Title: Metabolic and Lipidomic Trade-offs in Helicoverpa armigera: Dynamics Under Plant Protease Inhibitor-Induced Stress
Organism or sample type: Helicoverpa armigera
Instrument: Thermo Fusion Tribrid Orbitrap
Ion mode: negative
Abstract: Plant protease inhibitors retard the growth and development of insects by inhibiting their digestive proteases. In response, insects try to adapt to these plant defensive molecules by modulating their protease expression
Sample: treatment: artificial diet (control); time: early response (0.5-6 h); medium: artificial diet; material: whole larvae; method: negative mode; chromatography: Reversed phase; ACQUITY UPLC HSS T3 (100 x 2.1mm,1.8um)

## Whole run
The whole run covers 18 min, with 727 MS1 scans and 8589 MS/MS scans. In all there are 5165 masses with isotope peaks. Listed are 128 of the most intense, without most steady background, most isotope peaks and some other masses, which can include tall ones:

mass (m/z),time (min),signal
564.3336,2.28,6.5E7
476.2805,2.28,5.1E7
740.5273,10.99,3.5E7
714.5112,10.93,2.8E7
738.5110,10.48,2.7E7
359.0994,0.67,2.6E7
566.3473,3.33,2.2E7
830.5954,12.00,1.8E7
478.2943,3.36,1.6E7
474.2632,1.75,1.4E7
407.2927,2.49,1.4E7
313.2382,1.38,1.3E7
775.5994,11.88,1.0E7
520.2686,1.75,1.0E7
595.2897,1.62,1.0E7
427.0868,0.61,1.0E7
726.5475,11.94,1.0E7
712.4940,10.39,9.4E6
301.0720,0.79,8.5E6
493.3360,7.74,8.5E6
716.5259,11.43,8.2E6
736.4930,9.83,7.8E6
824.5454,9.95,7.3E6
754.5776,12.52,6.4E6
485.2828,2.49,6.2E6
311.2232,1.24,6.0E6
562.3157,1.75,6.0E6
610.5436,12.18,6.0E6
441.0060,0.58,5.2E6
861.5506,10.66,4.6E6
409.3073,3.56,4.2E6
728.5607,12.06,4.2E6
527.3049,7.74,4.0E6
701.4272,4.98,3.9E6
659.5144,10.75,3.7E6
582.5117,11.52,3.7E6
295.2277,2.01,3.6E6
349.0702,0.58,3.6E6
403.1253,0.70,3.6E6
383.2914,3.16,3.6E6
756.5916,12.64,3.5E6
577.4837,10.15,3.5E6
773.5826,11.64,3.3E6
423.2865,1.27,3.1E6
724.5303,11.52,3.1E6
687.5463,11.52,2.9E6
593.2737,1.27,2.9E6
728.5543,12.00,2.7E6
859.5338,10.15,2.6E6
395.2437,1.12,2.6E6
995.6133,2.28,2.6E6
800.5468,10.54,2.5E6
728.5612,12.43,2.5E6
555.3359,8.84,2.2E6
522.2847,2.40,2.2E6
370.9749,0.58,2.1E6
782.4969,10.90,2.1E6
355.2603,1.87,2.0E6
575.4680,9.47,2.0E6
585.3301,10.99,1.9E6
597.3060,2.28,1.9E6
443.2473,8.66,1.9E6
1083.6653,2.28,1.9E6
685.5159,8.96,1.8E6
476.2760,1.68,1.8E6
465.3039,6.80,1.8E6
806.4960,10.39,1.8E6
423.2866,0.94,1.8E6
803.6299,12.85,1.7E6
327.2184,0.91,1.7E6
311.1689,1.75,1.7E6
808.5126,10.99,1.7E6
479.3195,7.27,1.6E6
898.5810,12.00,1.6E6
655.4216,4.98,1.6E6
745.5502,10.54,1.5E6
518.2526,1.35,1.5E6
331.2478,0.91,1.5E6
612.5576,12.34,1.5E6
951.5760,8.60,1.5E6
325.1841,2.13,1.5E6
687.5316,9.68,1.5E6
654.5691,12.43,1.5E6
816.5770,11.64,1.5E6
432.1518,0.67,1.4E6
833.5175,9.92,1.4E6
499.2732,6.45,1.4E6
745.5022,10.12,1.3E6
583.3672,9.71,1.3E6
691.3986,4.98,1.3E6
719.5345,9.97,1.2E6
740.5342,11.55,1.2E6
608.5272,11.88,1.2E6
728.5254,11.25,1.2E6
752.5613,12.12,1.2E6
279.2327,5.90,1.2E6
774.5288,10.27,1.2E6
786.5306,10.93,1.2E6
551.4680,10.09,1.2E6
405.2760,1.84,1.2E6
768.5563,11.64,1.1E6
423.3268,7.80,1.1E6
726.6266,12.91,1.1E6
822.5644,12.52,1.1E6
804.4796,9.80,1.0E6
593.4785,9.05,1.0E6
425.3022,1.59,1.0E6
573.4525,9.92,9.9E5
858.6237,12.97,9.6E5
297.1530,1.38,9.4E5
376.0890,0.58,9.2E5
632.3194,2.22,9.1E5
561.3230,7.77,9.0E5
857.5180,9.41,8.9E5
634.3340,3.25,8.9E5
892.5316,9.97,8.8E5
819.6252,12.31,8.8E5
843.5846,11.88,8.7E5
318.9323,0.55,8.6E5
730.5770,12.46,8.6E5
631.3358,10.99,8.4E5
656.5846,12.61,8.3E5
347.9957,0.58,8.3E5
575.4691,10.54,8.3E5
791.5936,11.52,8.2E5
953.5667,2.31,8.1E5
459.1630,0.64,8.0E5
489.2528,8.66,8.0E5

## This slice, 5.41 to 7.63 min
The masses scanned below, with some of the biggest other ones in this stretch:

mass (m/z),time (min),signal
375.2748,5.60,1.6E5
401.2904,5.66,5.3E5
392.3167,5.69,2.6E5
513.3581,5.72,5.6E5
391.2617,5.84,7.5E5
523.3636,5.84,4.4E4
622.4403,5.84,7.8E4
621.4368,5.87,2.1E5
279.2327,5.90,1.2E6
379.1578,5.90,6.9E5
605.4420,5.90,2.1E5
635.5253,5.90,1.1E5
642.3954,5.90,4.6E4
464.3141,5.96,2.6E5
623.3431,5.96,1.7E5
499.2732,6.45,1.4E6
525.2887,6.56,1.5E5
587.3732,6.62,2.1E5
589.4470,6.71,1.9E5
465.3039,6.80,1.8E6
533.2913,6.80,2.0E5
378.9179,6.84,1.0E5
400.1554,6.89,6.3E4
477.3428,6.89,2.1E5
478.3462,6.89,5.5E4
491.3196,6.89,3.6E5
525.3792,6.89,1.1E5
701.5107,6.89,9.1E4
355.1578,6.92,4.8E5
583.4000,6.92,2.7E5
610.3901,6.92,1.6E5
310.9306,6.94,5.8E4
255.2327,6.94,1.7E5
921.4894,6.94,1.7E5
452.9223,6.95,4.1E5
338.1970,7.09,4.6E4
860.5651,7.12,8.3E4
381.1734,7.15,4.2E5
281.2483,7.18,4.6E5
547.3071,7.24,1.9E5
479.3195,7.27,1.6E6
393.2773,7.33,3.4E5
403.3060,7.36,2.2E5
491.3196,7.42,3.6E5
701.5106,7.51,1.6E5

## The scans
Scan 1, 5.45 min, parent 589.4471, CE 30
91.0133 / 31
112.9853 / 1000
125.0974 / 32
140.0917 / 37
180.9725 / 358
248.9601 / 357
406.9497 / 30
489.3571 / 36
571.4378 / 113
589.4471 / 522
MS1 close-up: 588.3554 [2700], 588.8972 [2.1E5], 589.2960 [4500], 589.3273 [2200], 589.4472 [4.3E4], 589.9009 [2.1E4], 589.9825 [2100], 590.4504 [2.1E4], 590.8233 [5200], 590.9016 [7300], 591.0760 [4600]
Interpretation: Ion formula probably C36H61O6-. Another ion of the same compound would help confirm this. Much of the strong signal is not assigned to this ion. The spectrum may be mixed.

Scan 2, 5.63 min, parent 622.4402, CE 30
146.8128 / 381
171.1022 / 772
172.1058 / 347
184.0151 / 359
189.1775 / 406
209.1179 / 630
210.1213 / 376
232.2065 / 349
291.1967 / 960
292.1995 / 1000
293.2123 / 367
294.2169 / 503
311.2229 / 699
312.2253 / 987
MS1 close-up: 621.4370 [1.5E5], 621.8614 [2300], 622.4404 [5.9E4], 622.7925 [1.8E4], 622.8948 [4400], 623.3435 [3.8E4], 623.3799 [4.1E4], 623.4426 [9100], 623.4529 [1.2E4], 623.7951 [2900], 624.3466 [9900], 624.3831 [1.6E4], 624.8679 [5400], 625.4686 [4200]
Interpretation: Ion formula probably C36H61O8-. What was isolated is the M+1 isotope of that ion.

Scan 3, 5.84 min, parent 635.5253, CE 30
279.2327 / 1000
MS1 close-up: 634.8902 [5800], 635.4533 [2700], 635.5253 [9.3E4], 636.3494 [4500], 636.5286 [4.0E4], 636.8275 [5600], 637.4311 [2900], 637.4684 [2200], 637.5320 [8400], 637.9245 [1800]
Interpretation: The ion is C39H71O6-. (p = 0.97) Class: Glycerolipids.

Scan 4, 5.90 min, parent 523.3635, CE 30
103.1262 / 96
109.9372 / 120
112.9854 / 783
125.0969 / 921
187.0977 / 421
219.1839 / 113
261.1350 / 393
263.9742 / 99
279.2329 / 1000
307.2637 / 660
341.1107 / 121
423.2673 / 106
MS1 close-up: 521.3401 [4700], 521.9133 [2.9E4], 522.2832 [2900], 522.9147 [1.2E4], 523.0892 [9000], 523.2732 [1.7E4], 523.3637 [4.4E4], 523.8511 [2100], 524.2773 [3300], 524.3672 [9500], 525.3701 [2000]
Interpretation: Peaks explained: 307.2637 C20H35O2-, 279.2329 C18H31O2-, 261.1350 C12H21O6-, 187.0977 C9H15O4-, 125.0969 C8H13O-. The ion is C30H51O7-. (p = 0.99) Class: Glycerolipids.

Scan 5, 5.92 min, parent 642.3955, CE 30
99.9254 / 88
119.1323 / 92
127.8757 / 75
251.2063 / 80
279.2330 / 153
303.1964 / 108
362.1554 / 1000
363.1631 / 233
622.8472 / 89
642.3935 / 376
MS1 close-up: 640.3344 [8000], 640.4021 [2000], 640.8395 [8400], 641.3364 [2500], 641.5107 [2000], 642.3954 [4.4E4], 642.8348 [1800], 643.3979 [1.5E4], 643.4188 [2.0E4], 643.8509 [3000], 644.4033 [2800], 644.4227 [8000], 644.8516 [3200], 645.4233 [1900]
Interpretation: Ranked ion formulas (unconfirmed): C44H52NO3- 0.68. Top candidate: [M-H]- of C44H53NO3. Assuming C44H52NO3-: fragments: 362.1554 C26H20NO-, 303.1964 C19H27O3-, 279.2330 C18H31O2-. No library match.

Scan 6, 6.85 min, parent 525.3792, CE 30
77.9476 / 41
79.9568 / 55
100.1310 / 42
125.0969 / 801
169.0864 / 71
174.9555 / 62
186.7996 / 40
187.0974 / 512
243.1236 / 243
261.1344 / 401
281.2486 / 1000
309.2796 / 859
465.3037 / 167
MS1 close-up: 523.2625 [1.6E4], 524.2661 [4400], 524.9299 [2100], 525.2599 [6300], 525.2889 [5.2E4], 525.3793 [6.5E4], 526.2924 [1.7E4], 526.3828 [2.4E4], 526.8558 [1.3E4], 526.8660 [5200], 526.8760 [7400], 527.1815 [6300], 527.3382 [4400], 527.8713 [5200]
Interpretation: Peaks explained: 309.2796 C20H37O2-, 281.2486 C18H33O2-, 261.1344 C12H21O6-, 243.1236 C12H19O5-, 187.0974 C9H15O4-, 125.0969 C8H13O-. The ion is C30H53O7-. (p = 1.00) Class: Glycerolipids.

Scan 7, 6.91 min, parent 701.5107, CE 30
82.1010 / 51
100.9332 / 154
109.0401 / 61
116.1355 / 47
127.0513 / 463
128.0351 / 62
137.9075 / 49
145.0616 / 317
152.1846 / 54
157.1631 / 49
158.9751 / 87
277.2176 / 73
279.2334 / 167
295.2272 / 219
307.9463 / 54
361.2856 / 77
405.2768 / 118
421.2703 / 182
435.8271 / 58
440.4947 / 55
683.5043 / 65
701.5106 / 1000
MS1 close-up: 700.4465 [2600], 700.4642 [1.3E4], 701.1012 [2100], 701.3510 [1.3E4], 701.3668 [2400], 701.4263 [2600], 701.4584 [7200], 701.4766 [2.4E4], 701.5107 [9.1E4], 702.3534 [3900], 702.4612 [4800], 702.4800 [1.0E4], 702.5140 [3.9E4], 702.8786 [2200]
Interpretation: Ranked ion formulas (unconfirmed): C41H69N2O7- 0.44. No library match.

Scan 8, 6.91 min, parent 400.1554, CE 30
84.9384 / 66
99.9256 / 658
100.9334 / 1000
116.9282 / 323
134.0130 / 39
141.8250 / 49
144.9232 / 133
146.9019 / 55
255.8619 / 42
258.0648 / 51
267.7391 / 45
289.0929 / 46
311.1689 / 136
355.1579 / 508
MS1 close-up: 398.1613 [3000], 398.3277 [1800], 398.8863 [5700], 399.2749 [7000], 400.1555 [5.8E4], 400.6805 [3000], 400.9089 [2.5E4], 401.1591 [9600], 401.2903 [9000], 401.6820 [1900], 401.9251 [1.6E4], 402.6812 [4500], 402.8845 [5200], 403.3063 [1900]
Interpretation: Likely metal adduct ion. (p = 0.57)

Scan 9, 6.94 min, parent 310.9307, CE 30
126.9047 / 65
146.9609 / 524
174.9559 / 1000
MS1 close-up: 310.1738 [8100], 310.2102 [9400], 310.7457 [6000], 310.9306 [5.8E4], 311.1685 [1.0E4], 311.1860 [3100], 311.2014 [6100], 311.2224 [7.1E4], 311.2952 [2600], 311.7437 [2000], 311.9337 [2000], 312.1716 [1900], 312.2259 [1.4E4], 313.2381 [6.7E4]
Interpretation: Likely inorganic or metal-containing ion. A better scan would help confirm this. (p = 0.78) The spectrum may be mixed.

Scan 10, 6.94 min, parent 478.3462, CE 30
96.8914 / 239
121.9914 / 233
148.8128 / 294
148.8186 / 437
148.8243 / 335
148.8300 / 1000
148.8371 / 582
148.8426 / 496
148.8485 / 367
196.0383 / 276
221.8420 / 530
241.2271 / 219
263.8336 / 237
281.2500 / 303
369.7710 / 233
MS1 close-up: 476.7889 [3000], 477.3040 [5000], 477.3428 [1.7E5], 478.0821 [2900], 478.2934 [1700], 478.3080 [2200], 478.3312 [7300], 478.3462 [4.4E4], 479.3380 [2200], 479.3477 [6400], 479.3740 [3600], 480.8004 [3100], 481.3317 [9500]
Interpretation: Ion formula probably C25H49O8-. What was isolated is the M+1 isotope of that ion.

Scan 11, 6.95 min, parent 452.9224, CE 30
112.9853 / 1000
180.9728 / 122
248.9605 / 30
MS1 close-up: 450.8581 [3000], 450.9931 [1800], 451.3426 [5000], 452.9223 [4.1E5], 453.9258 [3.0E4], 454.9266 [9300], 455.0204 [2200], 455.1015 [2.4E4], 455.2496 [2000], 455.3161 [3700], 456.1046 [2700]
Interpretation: Reads as salt cluster ion (C7H7O14Na6-). (p = 0.96)

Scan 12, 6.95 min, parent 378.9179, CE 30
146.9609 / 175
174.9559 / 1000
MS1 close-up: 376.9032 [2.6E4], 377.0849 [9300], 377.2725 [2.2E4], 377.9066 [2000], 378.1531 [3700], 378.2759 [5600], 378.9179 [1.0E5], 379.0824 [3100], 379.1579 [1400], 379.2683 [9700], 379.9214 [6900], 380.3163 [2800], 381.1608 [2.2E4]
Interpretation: Likely inorganic or metal-containing ion. (p = 0.65)

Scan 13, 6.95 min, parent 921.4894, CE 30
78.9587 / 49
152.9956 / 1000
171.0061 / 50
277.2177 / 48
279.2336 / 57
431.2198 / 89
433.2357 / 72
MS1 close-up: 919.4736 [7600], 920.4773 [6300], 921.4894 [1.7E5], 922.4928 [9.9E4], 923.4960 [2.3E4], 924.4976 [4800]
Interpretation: Fragments: 433.2357 C21H38O7P-, 431.2198 C21H36O7P-, 152.9956 C3H6O5P-. Tentatively CCC=CC=CC=CCCCCCCCCCC(=O)OCC(O)COP(=O)(O)OCC(O)COP(=O)(O)OCC(O)COC(=O)CCCCCCCCC=CC=CCCCCC or a related isomer (C45H80O15P2, [M-H]-). (p = 0.52). Class: Glycerophospholipids.
Chance of each structure for C45H80O15P2 [M-H]-: 0.42 CCC=CC=CC=CCCCCCCCCCC(=O)OCC(O)COP(=O)(O)OCC(O)COP(=O)(O)OCC(O)COC(=O)CCCCCCCCC=CC=CCCCCC; 0.58 other

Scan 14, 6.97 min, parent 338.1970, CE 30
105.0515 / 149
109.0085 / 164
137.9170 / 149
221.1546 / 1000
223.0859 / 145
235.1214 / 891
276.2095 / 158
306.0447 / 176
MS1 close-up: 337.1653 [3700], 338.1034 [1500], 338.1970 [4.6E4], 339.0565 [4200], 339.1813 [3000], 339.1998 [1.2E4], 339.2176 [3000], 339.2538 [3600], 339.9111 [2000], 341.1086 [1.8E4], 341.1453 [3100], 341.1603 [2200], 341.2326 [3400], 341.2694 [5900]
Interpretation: Ranked ion formulas (unconfirmed): C18H28NO5- 0.76. Top candidate: [M-H]- of C18H29NO5. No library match.

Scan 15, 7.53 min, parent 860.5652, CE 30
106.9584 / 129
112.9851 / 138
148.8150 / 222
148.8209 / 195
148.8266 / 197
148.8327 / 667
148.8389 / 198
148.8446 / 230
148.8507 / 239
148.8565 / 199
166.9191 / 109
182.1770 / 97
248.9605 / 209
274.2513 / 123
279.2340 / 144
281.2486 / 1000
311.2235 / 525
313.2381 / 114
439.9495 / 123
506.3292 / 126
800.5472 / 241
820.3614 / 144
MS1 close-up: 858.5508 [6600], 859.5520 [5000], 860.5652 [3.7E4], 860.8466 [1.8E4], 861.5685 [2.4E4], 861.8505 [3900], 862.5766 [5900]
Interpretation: Fragment formulas: 800.5472 C43H79NO10P-, 311.2235 C18H31O4-, 281.2486 C18H33O2-. Probably PC 36:3;O2, C44H82NO10P, as [M+HCOO]-. Much of the strong signal is not assigned to this ion.

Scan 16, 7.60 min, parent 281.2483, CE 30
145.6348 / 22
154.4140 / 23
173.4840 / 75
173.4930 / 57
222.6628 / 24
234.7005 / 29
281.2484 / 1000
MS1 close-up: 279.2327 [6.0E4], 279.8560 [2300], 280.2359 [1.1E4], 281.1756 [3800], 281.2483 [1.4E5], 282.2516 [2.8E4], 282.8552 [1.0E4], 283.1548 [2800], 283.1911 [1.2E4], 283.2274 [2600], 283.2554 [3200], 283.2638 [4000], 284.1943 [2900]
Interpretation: Ion formula probably C18H33O2-. A better scan would help confirm this.

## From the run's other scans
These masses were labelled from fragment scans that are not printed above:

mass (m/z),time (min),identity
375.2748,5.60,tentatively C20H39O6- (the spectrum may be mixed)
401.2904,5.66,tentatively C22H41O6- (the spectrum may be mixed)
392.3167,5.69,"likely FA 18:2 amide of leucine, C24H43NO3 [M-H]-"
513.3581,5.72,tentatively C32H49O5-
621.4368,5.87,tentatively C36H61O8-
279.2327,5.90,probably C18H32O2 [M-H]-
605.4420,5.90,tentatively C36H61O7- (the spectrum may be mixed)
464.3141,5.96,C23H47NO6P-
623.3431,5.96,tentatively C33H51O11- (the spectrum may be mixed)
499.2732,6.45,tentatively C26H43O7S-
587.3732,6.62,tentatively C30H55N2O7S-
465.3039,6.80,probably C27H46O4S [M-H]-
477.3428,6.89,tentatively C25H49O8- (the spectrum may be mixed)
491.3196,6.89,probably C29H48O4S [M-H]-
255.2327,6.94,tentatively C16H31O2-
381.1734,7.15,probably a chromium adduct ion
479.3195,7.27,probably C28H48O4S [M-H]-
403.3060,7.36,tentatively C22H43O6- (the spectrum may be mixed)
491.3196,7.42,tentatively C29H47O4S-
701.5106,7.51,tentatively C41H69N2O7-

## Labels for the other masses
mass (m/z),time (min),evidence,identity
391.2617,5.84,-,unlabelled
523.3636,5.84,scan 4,C30H51O7-
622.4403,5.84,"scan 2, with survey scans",probably an isotope peak of 621.4368
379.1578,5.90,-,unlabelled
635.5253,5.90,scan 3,C39H71O6-
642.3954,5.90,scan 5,unlabelled
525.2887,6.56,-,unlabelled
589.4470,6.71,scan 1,tentatively C36H61O6- (the spectrum may be mixed)
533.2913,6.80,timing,probably [M-H+HCOONa]- of the molecule that gives 465.3039 (C27H46O4S)
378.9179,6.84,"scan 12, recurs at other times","probably an inorganic or metal-containing ion (perhaps background, or a peak's tail)"
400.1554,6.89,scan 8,probably a metal adduct ion
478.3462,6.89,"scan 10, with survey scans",probably an isotope peak of 477.3428
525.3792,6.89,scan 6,C30H53O7-
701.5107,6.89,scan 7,unlabelled
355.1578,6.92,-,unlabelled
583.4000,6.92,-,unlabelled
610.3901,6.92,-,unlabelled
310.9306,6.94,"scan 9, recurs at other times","probably an inorganic or metal-containing ion (perhaps background, or a peak's tail)"
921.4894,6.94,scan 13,"tentatively CCC=CC=CC=CCCCCCCCCCC(=O)OCC(O)COP(=O)(O)OCC(O)COP(=O)(O)OCC(O)COC(=O)CCCCCCCCC=CC=CCCCCC or an isomer, C45H80O15P2 [M-H]-"
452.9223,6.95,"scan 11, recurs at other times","probably a salt cluster ion (perhaps background, or a peak's tail)"
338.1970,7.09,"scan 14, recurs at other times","unlabelled (perhaps background, or a peak's tail)"
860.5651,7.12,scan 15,"likely PC 36:3;O2, C44H82NO10P [M+HCOO]- (the spectrum may be mixed)"
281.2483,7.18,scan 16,tentatively C18H33O2-
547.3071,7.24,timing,probably [M-H+HCOONa]- of the molecule that gives 479.3195 (C28H48O4S)
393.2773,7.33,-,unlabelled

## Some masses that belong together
- At 6.80 min, 2 masses probably come from one molecule, C27H46O4S: 465.3039 [M-H]- and 533.2913 [M-H+HCOONa]-.
- At 7.27 min, 2 masses probably come from one molecule, C28H48O4S: 479.3195 [M-H]- and 547.3071 [M-H+HCOONa]-.